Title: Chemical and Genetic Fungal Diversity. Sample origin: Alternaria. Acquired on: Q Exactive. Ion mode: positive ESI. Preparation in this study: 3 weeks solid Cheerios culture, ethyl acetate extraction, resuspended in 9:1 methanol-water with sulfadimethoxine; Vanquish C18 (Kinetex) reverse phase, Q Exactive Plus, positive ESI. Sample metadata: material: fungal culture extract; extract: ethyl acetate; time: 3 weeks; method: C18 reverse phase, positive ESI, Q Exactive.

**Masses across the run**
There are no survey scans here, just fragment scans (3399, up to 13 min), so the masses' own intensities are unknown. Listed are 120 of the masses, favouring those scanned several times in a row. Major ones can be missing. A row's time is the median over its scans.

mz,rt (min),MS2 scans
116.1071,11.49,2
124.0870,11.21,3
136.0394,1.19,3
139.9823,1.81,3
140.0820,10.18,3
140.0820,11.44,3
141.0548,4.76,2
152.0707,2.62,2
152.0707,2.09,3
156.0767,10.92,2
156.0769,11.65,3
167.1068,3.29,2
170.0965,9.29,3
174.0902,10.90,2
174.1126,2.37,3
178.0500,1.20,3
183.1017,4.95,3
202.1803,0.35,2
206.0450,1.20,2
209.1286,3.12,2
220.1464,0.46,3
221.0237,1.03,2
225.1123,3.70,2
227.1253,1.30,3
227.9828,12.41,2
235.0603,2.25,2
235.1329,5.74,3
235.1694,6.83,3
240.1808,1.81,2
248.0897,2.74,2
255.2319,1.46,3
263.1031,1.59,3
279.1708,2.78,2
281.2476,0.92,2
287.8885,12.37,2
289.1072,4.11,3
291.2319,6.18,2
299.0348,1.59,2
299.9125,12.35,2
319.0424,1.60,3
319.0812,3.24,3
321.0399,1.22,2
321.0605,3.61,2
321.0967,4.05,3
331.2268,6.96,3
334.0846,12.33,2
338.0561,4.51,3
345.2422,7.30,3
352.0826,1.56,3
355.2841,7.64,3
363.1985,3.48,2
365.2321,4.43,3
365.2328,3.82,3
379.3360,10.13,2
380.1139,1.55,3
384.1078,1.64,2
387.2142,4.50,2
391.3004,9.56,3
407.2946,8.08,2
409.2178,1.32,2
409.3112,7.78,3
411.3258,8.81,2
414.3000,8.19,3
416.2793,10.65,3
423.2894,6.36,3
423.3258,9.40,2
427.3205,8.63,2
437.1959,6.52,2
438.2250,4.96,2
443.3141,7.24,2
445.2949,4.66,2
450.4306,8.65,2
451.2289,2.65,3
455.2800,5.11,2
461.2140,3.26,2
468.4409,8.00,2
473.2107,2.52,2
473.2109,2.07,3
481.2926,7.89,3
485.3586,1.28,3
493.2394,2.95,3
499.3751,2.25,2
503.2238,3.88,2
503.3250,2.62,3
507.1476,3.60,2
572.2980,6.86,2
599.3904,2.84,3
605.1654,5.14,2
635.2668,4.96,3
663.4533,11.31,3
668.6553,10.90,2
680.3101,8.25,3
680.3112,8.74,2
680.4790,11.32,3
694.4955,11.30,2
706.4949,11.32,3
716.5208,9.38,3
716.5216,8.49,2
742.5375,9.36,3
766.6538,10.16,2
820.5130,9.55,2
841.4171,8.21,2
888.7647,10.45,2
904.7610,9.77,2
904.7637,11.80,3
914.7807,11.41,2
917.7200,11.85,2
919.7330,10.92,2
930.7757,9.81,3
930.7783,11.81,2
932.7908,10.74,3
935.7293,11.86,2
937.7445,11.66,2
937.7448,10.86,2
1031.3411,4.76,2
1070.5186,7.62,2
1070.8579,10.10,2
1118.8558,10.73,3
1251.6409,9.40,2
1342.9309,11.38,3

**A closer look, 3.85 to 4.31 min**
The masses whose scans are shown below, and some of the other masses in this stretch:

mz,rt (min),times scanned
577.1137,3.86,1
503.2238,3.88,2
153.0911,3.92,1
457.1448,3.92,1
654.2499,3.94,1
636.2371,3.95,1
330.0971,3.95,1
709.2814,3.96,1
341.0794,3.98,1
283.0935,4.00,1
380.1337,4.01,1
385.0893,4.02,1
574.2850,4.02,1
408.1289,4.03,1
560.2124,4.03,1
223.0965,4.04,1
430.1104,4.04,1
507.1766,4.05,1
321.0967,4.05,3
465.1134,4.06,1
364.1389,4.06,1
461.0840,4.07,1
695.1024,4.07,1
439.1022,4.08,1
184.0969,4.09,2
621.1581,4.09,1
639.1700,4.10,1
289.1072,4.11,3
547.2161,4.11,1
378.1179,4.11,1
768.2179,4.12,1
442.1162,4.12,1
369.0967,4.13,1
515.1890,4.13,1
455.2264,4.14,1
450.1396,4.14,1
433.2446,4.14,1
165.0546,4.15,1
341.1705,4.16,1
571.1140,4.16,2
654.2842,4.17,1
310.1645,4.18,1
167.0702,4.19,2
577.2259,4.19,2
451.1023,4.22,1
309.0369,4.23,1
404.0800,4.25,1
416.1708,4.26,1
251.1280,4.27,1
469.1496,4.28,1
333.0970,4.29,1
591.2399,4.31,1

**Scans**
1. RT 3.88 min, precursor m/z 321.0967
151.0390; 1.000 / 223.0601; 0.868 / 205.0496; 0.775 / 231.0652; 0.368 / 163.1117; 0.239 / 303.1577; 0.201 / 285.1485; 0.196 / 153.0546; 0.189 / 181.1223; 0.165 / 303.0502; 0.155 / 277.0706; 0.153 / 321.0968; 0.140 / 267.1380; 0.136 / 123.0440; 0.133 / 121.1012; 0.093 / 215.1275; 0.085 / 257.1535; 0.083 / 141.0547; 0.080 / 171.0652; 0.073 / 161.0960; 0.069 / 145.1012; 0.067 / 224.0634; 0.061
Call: Likely formula C16H16O7 ([M+H]+, ion C16H17O7+).
Peaks: 121.1012 C9H13+ (loss of C7H4O7); 123.0440 C7H7O2+ (loss of C9H10O5); 141.0547 C7H9O3+ (loss of C9H8O4); 145.1012 C11H13+ (loss of C5H4O7); 151.0390 C8H7O3+ (loss of C8H10O4); 153.0546 C8H9O3+ (loss of C8H8O4); 161.0960 C11H13O+ (loss of C5H4O6); 171.0652 C8H11O4+ (loss of C8H6O3); 205.0496 C11H9O4+ (loss of C5H8O3); 223.0601 C11H11O5+ (loss of C5H6O2); 231.0652 C13H11O4+ (loss of C3H6O3); 277.0706 C14H13O6+ (loss of C2H4O); 321.0968 C16H17O7+ precursor

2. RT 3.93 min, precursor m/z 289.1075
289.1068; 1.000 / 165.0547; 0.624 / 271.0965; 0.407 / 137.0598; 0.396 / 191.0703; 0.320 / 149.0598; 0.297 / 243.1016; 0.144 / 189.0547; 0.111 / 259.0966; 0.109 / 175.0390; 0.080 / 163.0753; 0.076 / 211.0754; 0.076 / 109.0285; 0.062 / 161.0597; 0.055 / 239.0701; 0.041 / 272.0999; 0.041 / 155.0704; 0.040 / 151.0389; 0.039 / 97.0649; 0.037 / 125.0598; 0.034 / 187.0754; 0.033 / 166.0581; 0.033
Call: Likely formula C16H16O5 ([M+H]+, ion C16H17O5+).
Ranked candidates for C16H16O5 [M+H]+: Ascomfuran A, COc1cc(O)c2c(c1)COC2c1c(O)cc(C)cc1O, p=0.19; 1,11b-Dihydro-11b-hydroxymedicarpin, COc1ccc2c(c1)OC1C2COC2=CC(=O)CCC21O, p=0.08; not listed, p=0.73
Peaks: 97.0649 C6H9O+ (loss of C10H8O4); 109.0285 C6H5O2+ (loss of C10H12O3); 125.0598 C7H9O2+ (loss of C9H8O3); 137.0598 C8H9O2+ (loss of C8H8O3); 149.0598 C9H9O2+ (loss of C7H8O3); 151.0389 C8H7O3+ (loss of C8H10O2); 155.0704 C8H11O3+ (loss of C8H6O2); 161.0597 C10H9O2+ (loss of C6H8O3); 163.0753 C10H11O2+ (loss of C6H6O3); 165.0547 C9H9O3+ (loss of C7H8O2); 175.0390 C10H7O3+ (loss of C6H10O2); 187.0754 C12H11O2+ (loss of C4H6O3); 189.0547 C11H9O3+ (loss of C5H8O2); 191.0703 C11H11O3+ (loss of C5H6O2); 211.0754 C14H11O2+ (loss of C2H6O3); 239.0701 C15H11O3+; 243.1016 C15H15O3+ (loss of CH2O2); 259.0966 C15H15O4+ (loss of CH2O); 271.0965 C16H15O4+ (loss of H2O); 289.1068 C16H17O5+ precursor

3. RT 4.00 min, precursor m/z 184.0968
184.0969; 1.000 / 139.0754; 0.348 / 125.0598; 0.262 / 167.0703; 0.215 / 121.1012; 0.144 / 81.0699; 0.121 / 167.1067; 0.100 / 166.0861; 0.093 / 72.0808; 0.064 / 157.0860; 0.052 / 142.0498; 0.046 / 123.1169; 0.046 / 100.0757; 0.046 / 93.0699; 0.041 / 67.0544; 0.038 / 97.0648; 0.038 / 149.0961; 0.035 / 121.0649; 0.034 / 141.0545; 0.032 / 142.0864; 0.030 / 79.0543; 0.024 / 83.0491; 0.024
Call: Likely formula C9H13NO3 ([M+H]+, ion C9H14NO3+).
Ranked candidates for C9H13NO3 [M+H]+: 3-Aipta, CC(=O)C1=C(O)C(C(C)C)NC1=O, p=0.20; not listed, p=0.80
Peaks: 67.0544 C5H7+ (loss of C4H7NO3); 72.0808 C4H10N+ (loss of C5H4O3); 79.0543 C6H7+ (loss of C3H7NO3); 81.0699 C6H9+ (loss of C3H5NO3); 83.0491 C5H7O+ (loss of C4H7NO2); 93.0699 C7H9+ (loss of C2H5NO3); 97.0648 C6H9O+ (loss of C3H5NO2); 100.0757 C5H10NO+ (loss of C4H4O2); 121.0649 C8H9O+ (loss of CH5NO2); 125.0598 C7H9O2+ (loss of C2H5NO); 139.0754 C8H11O2+ (loss of CH3NO); 141.0545 C7H9O3+ (loss of C2H5N); 142.0498 C6H8NO3+ (loss of C3H6); 142.0864 C7H12NO2+ (loss of C2H2O); 157.0860 C8H13O3+ (loss of HCN); 166.0861 C9H12NO2+ (loss of H2O); 167.0703 C9H11O3+ (loss of NH3); 184.0969 C9H14NO3+ precursor

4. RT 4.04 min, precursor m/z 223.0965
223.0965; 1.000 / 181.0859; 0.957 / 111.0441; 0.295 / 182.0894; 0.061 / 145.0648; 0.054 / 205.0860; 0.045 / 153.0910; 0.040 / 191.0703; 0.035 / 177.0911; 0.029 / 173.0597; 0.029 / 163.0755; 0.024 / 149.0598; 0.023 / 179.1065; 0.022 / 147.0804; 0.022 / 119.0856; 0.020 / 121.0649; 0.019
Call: Composition C12H15O4+; not identified further.
Peaks: 111.0441 C6H7O2+ (loss of C6H8O2); 145.0648 C10H9O+ (loss of C2H6O3); 153.0910 C9H13O2+ (loss of C3H2O2); 181.0859 C10H13O3+ (loss of C2H2O); 205.0860 C12H13O3+ (loss of H2O); 223.0965 C12H15O4+ precursor

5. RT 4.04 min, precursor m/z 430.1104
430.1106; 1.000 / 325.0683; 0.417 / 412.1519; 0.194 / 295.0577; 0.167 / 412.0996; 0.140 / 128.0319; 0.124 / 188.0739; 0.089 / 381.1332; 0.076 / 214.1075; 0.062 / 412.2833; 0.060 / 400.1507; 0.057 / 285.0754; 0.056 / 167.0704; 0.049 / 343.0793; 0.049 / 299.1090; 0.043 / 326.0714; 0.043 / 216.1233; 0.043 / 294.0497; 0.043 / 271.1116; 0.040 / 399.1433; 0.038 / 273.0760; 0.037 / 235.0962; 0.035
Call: Likely formula C19H21NO9 ([M+Na]+, ion C19H21NNaO9+). Likely class: Benzene and substituted derivatives. Another ion of the same compound would help confirm this.
Peaks: 128.0319 C3H7NNaO3+; 167.0704 C9H11O3+; 214.1075 C10H16NO4+; 235.0962 C13H15O4+ (loss of C6H6NNaO5); 273.0760 C15H13O5+ (loss of C4H8NNaO4); 285.0754 C16H13O5+ (loss of C3H8NNaO4); 294.0497 C15H11NaO5+•; 295.0577 C15H12NaO5+ (loss of C4H9NO4); 325.0683 C16H14NaO6+ (loss of C3H7NO3); 343.0793 C16H16NaO7+ (loss of C3H5NO2); 412.0996 C19H19NNaO8+ (loss of H2O); 430.1106 C19H21NNaO9+ precursor

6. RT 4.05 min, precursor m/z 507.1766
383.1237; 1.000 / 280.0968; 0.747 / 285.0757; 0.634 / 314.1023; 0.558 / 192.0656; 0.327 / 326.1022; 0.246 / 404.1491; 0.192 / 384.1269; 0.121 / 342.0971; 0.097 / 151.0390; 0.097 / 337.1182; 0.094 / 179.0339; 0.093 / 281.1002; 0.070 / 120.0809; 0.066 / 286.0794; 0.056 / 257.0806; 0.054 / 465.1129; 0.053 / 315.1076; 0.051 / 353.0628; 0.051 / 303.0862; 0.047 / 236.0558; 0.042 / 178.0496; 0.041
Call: Low-mass fragments fit 120.0809 C8H10N+. Tentative formulas, best first: C27H27N2O8+ 0.47.

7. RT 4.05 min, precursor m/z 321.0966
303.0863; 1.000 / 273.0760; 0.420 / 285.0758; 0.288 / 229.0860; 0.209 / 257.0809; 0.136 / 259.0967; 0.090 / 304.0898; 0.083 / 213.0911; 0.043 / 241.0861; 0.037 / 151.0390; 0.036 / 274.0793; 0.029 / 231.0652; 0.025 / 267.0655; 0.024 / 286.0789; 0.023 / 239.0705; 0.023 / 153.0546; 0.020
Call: [M+H]+ of C16H16O7; a weak lead is barceloneic acid A, COc1cc(O)c(Oc2cc(C)cc(O)c2C(=O)O)c(CO)c1 or something close to it.
Peaks: 213.0911 C14H13O2+ (loss of C2H4O5); 229.0860 C14H13O3+ (loss of C2H4O4); 257.0809 C15H13O4+ (loss of CH2O2 + H2O); 259.0967 C15H15O4+ (loss of CH2O3); 273.0760 C15H13O5+ (loss of CH4O2); 285.0758 C16H13O5+ (loss of 2 H2O); 303.0863 C16H15O6+ (loss of H2O)

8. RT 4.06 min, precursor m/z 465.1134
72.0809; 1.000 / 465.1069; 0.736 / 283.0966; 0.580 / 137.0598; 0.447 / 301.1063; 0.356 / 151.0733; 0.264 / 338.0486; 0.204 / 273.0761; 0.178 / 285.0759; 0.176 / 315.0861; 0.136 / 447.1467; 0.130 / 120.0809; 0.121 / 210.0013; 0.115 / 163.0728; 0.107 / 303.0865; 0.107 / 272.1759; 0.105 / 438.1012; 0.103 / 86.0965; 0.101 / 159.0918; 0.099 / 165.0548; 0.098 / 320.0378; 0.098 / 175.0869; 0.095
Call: Low-mass fragments fit 159.0918 C10H11N2+, 137.0598 C8H9O2+, 120.0809 C8H10N+, 86.0965 C5H12N+, 72.0809 C4H10N+.

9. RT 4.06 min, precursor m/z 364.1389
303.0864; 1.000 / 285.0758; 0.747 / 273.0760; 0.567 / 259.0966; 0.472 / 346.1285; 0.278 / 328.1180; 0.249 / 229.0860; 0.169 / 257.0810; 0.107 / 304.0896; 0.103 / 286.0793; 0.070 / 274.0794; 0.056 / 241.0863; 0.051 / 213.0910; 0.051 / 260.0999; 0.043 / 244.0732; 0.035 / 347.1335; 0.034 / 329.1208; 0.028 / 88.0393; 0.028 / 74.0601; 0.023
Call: Likely formula C18H21NO7 ([M+H]+, ion C18H22NO7+). Likely class: Benzene and substituted derivatives.
Peaks: 213.0910 C14H13O2+ (loss of C4H9NO5); 229.0860 C14H13O3+ (loss of C4H9NO4); 241.0863 C15H13O3+ (loss of C3H9NO4); 257.0810 C15H13O4+ (loss of C3H9NO3); 259.0966 C15H15O4+ (loss of C3H7NO3); 273.0760 C15H13O5+ (loss of C3H9NO2); 285.0758 C16H13O5+; 303.0864 C16H15O6+ (loss of C2H7NO); 328.1180 C18H18NO5+ (loss of 2 H2O); 346.1285 C18H20NO6+ (loss of H2O)

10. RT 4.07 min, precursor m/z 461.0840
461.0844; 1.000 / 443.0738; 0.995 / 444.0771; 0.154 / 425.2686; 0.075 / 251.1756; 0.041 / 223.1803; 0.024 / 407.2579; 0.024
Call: Likely formula C23H18O9 ([M+Na]+, ion C23H18NaO9+). Another ion of the same compound would help confirm this.
Peaks: 443.0738 C23H16NaO8+ (loss of H2O); 461.0844 C23H18NaO9+ precursor

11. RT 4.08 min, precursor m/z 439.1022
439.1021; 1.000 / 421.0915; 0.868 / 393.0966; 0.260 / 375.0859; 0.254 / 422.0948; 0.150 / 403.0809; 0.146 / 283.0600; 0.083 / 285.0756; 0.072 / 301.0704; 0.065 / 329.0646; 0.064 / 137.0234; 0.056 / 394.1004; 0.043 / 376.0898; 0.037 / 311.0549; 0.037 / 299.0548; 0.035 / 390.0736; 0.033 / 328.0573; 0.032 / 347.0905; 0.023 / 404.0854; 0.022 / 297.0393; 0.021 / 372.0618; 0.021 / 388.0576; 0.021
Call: Appears at about the same time as scan 10, and the two masses fit one molecule, C23H18O9, as [M+Na]+ there and [M+H]+ here. So this ion is probably C23H19O9+.
Peaks: 137.0234 C7H5O3+; 283.0600 C16H11O5+ (loss of C7H8O4); 285.0756 C16H13O5+ (loss of C7H6O4); 301.0704 C16H13O6+ (loss of C7H6O3); 311.0549 C17H11O6+ (loss of C6H8O3); 375.0859 C22H15O6+ (loss of CH2O2 + H2O); 393.0966 C22H17O7+ (loss of CH2O2); 403.0809 C23H15O7+ (loss of 2 H2O); 421.0915 C23H17O8+ (loss of H2O); 439.1021 C23H19O9+ precursor

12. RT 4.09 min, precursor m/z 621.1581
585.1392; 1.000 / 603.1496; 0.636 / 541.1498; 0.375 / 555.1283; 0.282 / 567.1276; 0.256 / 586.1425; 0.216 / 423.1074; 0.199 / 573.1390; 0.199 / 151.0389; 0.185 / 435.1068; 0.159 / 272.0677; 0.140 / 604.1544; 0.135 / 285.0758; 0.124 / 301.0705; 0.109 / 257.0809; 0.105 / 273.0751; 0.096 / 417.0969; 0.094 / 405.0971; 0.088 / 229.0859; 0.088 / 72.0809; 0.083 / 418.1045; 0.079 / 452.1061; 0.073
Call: Neutral losses: 3 H2O to 567.1276. Low-mass fragments fit 72.0809 C4H10N+.

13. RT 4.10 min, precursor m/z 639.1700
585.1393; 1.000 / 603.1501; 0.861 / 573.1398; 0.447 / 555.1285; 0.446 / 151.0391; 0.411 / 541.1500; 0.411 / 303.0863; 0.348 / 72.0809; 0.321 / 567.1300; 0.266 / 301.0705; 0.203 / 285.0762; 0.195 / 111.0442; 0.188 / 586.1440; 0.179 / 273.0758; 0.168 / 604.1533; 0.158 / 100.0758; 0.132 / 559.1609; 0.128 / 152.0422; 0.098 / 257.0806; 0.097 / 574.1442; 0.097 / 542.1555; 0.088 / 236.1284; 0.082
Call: Neutral losses: 2 H2O to 603.1501, 3 H2O to 585.1393. Low-mass fragments fit 111.0442 C6H7O2+, 100.0758 C5H10NO+, 72.0809 C4H10N+.

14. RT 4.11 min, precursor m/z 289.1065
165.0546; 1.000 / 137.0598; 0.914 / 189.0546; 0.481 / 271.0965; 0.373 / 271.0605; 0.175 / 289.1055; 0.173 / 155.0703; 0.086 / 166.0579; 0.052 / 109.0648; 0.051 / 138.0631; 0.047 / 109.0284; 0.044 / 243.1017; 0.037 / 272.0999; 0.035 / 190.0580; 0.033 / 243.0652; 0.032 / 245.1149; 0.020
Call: Likely formula C16H16O5 ([M+H]+, ion C16H17O5+).
Ranked candidates for C16H16O5 [M+H]+: Ascomfuran A, COc1cc(O)c2c(c1)COC2c1c(O)cc(C)cc1O, p=0.24; not listed, p=0.76
Peaks: 109.0284 C6H5O2+ (loss of C10H12O3); 109.0648 C7H9O+ (loss of C9H8O4); 137.0598 C8H9O2+ (loss of C8H8O3); 155.0703 C8H11O3+ (loss of C8H6O2); 165.0546 C9H9O3+ (loss of C7H8O2); 189.0546 C11H9O3+ (loss of C5H8O2); 271.0965 C16H15O4+ (loss of H2O); 289.1055 C16H17O5+ precursor

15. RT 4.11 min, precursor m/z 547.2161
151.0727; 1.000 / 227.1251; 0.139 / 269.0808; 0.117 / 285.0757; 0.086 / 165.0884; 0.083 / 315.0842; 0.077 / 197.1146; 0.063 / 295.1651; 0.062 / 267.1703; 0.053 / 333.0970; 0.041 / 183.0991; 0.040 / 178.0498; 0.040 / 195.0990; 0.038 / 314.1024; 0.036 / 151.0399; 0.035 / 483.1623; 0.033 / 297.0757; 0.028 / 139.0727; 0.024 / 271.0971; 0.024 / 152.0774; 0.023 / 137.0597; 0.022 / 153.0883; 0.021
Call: Tentative composition C28H35O11+. This scan alone may not settle the call. Some main peaks are unassigned, so the spectrum may be mixed.

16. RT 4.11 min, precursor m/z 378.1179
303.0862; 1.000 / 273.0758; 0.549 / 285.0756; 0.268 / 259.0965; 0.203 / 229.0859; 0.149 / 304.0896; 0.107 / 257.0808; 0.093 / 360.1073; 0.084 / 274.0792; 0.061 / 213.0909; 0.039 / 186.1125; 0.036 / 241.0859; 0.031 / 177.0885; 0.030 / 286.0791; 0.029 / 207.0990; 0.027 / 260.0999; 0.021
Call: Composition C18H20NO8+; not identified further.
Peaks: 229.0859 C14H13O3+ (loss of C4H7NO5); 257.0808 C15H13O4+ (loss of C3H7NO4); 259.0965 C15H15O4+ (loss of C3H5NO4); 273.0758 C15H13O5+ (loss of C3H7NO3); 285.0756 C16H13O5+ (loss of C2H7NO3); 303.0862 C16H15O6+ (loss of C2H5NO2); 360.1073 C18H18NO7+ (loss of H2O)

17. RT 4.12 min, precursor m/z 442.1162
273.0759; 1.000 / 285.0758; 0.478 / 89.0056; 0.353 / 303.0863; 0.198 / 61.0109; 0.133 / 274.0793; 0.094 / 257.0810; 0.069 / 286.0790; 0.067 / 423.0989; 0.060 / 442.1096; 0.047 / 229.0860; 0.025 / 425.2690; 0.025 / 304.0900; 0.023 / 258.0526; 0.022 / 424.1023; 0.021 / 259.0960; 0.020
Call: Likely formula C19H20O9S ([M+NH4]+, ion C19H24NO9S+). Another ion of the same compound would help confirm this.
Peaks: 61.0109 C2H5S+; 89.0056 C3H5OS+; 257.0810 C15H13O4+ (loss of C4H11NO5S); 273.0759 C15H13O5+ (loss of C4H11NO4S); 285.0758 C16H13O5+; 303.0863 C16H15O6+ (loss of C3H9NO3S)

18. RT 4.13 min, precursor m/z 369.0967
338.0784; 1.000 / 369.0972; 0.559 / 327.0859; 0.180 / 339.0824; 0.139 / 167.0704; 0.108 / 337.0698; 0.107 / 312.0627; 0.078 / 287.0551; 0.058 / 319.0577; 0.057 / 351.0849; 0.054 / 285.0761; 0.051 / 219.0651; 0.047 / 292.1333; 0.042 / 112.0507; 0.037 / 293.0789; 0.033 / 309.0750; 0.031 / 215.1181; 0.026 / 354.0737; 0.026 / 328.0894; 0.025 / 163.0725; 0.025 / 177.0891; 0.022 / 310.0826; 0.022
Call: Composition C20H17O7+; not identified further.
Peaks: 167.0704 C9H11O3+; 219.0651 C12H11O4+ (loss of C8H6O3); 285.0761 C16H13O5+ (loss of C4H4O2); 287.0551 C15H11O6+ (loss of C5H6O); 327.0859 C18H15O6+ (loss of C2H2O); 337.0698 C19H13O6+ (loss of CH4O); 338.0784 C19H14O6+•; 369.0972 C20H17O7+ precursor

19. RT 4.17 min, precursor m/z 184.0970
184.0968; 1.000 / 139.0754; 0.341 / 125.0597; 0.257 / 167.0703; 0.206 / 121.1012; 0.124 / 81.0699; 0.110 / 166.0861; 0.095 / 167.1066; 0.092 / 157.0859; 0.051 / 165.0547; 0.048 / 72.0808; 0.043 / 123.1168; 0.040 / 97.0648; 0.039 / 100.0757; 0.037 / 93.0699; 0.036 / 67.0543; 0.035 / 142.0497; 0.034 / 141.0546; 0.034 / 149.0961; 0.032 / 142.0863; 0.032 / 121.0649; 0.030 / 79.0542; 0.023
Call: Likely formula C9H13NO3 ([M+H]+, ion C9H14NO3+).
Ranked candidates for C9H13NO3 [M+H]+: 3-Aipta, CC(=O)C1=C(O)C(C(C)C)NC1=O, p=0.20; not listed, p=0.80
Peaks: 67.0543 C5H7+ (loss of C4H7NO3); 72.0808 C4H10N+ (loss of C5H4O3); 79.0542 C6H7+ (loss of C3H7NO3); 81.0699 C6H9+ (loss of C3H5NO3); 93.0699 C7H9+ (loss of C2H5NO3); 97.0648 C6H9O+ (loss of C3H5NO2); 100.0757 C5H10NO+ (loss of C4H4O2); 121.0649 C8H9O+ (loss of CH5NO2); 125.0597 C7H9O2+ (loss of C2H5NO); 139.0754 C8H11O2+ (loss of CH3NO); 141.0546 C7H9O3+ (loss of C2H5N); 142.0497 C6H8NO3+ (loss of C3H6); 142.0863 C7H12NO2+ (loss of C2H2O); 157.0859 C8H13O3+ (loss of HCN); 166.0861 C9H12NO2+ (loss of H2O); 167.0703 C9H11O3+ (loss of NH3); 184.0968 C9H14NO3+ precursor

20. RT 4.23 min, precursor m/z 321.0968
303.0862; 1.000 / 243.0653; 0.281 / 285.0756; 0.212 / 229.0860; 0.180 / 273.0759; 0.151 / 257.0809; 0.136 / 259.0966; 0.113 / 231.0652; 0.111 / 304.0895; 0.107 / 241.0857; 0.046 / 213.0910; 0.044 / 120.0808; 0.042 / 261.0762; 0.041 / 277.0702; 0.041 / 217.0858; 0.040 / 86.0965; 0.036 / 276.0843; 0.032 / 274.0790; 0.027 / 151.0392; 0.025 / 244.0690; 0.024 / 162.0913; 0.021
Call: [M+H]+ of C16H16O7; a weak lead is barceloneic acid A, COc1cc(O)c(Oc2cc(C)cc(O)c2C(=O)O)c(CO)c1 or something close to it. Likely class: Benzene and substituted derivatives.
Peaks: 213.0910 C14H13O2+ (loss of C2H4O5); 217.0858 C13H13O3+ (loss of C3H4O4); 229.0860 C14H13O3+ (loss of C2H4O4); 231.0652 C13H11O4+ (loss of C3H6O3); 241.0857 C15H13O3+ (loss of CH4O4); 243.0653 C14H11O4+ (loss of C2H6O3); 257.0809 C15H13O4+ (loss of CH2O2 + H2O); 259.0966 C15H15O4+ (loss of CH2O3); 261.0762 C14H13O5+ (loss of C2H4O2); 273.0759 C15H13O5+ (loss of CH4O2); 277.0702 C14H13O6+ (loss of C2H4O); 285.0756 C16H13O5+ (loss of 2 H2O); 303.0862 C16H15O6+ (loss of H2O)

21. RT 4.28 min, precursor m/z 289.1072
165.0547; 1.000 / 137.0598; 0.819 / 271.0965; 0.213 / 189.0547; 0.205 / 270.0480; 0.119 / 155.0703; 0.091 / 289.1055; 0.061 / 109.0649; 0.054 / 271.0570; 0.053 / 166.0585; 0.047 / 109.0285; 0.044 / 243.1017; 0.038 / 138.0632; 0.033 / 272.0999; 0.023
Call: Likely formula C16H16O5 ([M+H]+, ion C16H17O5+).
Ranked candidates for C16H16O5 [M+H]+: Ascomfuran A, COc1cc(O)c2c(c1)COC2c1c(O)cc(C)cc1O, p=0.24; not listed, p=0.76
Peaks: 109.0285 C6H5O2+ (loss of C10H12O3); 109.0649 C7H9O+ (loss of C9H8O4); 137.0598 C8H9O2+ (loss of C8H8O3); 155.0703 C8H11O3+ (loss of C8H6O2); 165.0547 C9H9O3+ (loss of C7H8O2); 189.0547 C11H9O3+ (loss of C5H8O2); 271.0965 C16H15O4+ (loss of H2O); 289.1055 C16H17O5+ precursor

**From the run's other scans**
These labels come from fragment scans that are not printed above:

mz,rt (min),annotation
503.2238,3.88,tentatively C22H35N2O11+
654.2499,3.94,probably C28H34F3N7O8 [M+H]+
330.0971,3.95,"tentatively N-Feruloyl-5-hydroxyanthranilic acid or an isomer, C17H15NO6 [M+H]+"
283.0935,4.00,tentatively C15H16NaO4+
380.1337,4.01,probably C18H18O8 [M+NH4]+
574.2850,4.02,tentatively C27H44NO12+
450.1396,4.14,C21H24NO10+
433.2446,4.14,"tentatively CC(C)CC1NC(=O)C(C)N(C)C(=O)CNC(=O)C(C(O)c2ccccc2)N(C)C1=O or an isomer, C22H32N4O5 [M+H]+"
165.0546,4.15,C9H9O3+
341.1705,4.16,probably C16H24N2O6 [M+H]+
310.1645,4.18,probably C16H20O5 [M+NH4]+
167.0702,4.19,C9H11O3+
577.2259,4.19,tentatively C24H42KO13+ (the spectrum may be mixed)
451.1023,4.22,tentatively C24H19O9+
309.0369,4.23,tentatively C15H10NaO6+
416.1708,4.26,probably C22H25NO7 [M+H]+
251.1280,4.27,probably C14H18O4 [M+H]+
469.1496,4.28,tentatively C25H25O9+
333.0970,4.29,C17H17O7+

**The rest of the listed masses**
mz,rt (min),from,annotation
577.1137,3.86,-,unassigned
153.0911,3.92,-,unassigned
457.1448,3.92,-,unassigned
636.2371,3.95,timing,probably [M+H-H2O]+ of the molecule that gives 654.2499 (C28H34F3N7O8)
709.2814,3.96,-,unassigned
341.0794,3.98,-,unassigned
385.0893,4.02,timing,probably [M+Na]+ of the molecule that gives 380.1337 (C18H18O8)
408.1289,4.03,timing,probably [M+H]+ of the molecule that gives 430.1104 (C19H21NO9)
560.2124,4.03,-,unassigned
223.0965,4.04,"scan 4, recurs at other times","C12H15O4+ (perhaps background, or a peak's tail)"
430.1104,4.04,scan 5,probably C19H21NO9 [M+Na]+
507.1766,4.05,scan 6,unassigned
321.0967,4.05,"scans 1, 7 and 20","tentatively barceloneic acid A or an isomer, C16H16O7 [M+H]+"
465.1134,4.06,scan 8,unassigned
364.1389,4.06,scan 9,probably C18H21NO7 [M+H]+
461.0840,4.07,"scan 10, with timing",probably [M+Na]+ of the molecule that gives 439.1022 (C23H18O9)
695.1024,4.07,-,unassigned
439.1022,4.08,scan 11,probably C23H18O9 [M+H]+
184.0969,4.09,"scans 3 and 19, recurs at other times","probably C9H13NO3 [M+H]+ (perhaps background, or a peak's tail)"
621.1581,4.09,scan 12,unassigned
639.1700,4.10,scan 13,unassigned
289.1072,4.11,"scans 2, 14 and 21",probably C16H16O5 [M+H]+
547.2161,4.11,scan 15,tentatively C28H35O11+ (the spectrum may be mixed)
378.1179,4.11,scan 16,C18H20NO8+
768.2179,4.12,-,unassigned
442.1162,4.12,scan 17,probably C19H20O9S [M+NH4]+
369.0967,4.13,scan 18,C20H17O7+
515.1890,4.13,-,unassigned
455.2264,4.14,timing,probably [M+Na]+ of the molecule that gives 433.2446 (C22H32N4O5)
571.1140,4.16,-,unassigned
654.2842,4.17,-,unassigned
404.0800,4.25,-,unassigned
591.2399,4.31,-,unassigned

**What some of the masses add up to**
- At 3.94 min, 2 masses probably come from one molecule, C28H34F3N7O8: 654.2499 [M+H]+ and 636.2371 [M+H-H2O]+.
- At 4.01 min, 2 masses probably come from one molecule, C18H18O8: 380.1337 [M+NH4]+ and 385.0893 [M+Na]+.
- At 4.04 min, 2 masses probably come from one molecule, C19H21NO9: 430.1104 [M+Na]+ and 408.1289 [M+H]+.
- At 4.08 min, 2 masses probably come from one molecule, C23H18O9: 439.1022 [M+H]+ and 461.0840 [M+Na]+.
- At 4.14 min, 2 masses probably come from one molecule, tentatively CC(C)CC1NC(=O)C(C)N(C)C(=O)CNC(=O)C(C(O)c2ccccc2)N(C)C1=O or an isomer (C22H32N4O5): 433.2446 [M+H]+ and 455.2264 [M+Na]+.